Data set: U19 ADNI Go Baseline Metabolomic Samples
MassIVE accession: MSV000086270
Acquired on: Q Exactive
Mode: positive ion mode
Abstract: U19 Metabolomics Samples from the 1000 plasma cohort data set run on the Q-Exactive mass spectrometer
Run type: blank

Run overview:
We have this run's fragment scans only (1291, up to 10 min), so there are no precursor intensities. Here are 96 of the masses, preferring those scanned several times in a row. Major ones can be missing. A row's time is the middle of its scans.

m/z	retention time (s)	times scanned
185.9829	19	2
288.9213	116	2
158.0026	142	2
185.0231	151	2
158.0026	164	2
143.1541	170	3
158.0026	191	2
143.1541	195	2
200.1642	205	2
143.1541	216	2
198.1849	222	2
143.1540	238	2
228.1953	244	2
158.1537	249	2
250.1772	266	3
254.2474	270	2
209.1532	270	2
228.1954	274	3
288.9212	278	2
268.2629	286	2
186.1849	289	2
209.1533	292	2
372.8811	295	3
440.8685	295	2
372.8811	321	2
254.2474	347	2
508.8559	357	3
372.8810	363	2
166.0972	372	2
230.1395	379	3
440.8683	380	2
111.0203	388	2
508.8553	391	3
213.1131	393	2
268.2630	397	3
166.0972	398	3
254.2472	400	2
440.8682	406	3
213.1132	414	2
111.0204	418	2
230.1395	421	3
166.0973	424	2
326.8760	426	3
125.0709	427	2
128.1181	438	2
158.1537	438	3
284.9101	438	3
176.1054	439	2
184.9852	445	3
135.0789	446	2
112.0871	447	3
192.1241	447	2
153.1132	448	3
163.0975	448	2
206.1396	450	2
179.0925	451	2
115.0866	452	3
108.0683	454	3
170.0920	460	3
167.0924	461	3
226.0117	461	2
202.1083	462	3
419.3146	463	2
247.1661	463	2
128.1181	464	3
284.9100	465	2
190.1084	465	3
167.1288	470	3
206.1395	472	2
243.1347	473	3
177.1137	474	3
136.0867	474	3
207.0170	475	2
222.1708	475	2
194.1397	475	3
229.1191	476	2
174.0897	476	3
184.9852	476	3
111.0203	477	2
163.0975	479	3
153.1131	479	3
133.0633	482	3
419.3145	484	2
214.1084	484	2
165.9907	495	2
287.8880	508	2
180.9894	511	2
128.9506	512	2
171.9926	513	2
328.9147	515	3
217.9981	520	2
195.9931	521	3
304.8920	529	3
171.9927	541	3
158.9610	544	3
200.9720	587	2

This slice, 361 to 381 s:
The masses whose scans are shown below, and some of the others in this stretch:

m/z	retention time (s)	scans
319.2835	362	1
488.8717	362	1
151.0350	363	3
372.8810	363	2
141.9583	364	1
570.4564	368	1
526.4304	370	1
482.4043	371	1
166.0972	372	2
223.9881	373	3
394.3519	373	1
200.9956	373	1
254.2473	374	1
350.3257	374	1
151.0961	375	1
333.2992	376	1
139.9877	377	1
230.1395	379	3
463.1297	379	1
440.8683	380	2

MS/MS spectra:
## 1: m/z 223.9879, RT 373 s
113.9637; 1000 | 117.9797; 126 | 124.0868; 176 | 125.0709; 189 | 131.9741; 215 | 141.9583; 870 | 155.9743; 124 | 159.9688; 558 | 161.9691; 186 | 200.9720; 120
Likely inorganic or metal-containing ion.

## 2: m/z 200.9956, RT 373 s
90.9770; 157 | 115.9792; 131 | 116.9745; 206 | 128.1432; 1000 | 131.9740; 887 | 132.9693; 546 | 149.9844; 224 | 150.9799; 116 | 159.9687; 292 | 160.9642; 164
Likely inorganic or metal-containing ion.

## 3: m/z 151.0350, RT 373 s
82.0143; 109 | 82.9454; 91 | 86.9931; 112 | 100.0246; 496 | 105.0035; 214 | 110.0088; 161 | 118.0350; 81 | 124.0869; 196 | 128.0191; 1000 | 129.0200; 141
Likely magnesium adduct ion: MgC5H7N2O2+.

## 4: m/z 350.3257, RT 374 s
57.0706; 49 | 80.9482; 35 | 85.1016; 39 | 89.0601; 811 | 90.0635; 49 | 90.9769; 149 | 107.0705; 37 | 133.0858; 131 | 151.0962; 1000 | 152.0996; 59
Tentatively 2-[2-(2-tridecoxyethoxy)ethoxy]ethanol, CCCCCCCCCCCCCOCCOCCOCCO or a related isomer (C19H40O4, [M+NH4]+).
Peak assignments: 151.0962 = C6H15O4+ loss of C13H29N; 57.0706 = C4H9+

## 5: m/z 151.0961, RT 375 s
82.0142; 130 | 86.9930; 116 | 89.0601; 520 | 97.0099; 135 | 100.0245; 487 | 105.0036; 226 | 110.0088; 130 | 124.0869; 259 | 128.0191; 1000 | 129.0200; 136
The ion is C6H15O4+. Much of the strong signal is not assigned to this ion.

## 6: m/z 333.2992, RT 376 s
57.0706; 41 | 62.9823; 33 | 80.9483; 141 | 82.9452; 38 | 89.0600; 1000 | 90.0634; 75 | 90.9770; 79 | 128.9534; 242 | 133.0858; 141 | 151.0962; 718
Appears at about the same time as scan 4, and the two masses fit one molecule, C19H40O4, as [M+NH4]+ there and [M+H]+ here. [M+H]+ of C19H40O4; probably 2-[2-(2-tridecoxyethoxy)ethoxy]ethanol, CCCCCCCCCCCCCOCCOCCOCCO or a near isomer.
Peak assignments: 151.0962 = C6H15O4+ loss of C13H26; 57.0706 = C4H9+

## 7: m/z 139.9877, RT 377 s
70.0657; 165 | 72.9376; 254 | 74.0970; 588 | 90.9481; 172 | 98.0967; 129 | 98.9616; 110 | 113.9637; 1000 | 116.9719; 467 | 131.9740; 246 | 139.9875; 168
Likely inorganic or metal-containing ion. This scan alone may not settle the call.

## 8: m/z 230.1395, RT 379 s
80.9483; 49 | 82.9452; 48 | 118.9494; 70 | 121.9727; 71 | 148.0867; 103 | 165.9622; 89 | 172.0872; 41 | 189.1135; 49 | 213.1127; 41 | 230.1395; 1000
Tentative composition C12H16N5+. This scan alone may not settle the call.

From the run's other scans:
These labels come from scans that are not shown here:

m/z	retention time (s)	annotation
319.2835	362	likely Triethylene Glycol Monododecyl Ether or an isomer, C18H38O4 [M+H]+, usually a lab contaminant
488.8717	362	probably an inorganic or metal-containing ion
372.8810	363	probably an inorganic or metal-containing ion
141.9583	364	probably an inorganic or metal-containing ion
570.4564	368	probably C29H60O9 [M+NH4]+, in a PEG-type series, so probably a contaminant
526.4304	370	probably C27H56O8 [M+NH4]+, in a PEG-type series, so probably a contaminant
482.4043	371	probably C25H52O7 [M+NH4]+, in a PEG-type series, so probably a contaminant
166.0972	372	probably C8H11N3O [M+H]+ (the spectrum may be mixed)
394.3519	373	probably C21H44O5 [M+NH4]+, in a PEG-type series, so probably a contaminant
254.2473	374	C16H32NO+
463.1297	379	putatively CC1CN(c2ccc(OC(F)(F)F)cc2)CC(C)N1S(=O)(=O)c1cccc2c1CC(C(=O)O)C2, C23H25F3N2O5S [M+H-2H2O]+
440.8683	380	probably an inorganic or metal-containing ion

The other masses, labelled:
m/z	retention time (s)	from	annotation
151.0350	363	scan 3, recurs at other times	probably a magnesium adduct ion (perhaps background, or a peak's tail)
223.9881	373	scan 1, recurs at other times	probably an inorganic or metal-containing ion (perhaps background, or a peak's tail)
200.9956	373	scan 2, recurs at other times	probably an inorganic or metal-containing ion (perhaps background, or a peak's tail)
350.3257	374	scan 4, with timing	probably [M+NH4]+ of the molecule that gives 333.2992 (likely 2-[2-(2-tridecoxyethoxy)ethoxy]ethanol or an isomer), usually a lab contaminant
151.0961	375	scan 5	probably C6H15O4+ (the spectrum may be mixed)
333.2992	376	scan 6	likely 2-[2-(2-tridecoxyethoxy)ethoxy]ethanol or an isomer, C19H40O4 [M+H]+, usually a lab contaminant
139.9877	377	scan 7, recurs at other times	probably an inorganic or metal-containing ion (perhaps background, or a peak's tail)
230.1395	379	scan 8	tentatively C12H16N5+

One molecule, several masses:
- At 376 s, 2 masses probably come from one molecule, likely 2-[2-(2-tridecoxyethoxy)ethoxy]ethanol or an isomer (C19H40O4), usually a lab contaminant: 333.2992 [M+H]+ and 350.3257 [M+NH4]+.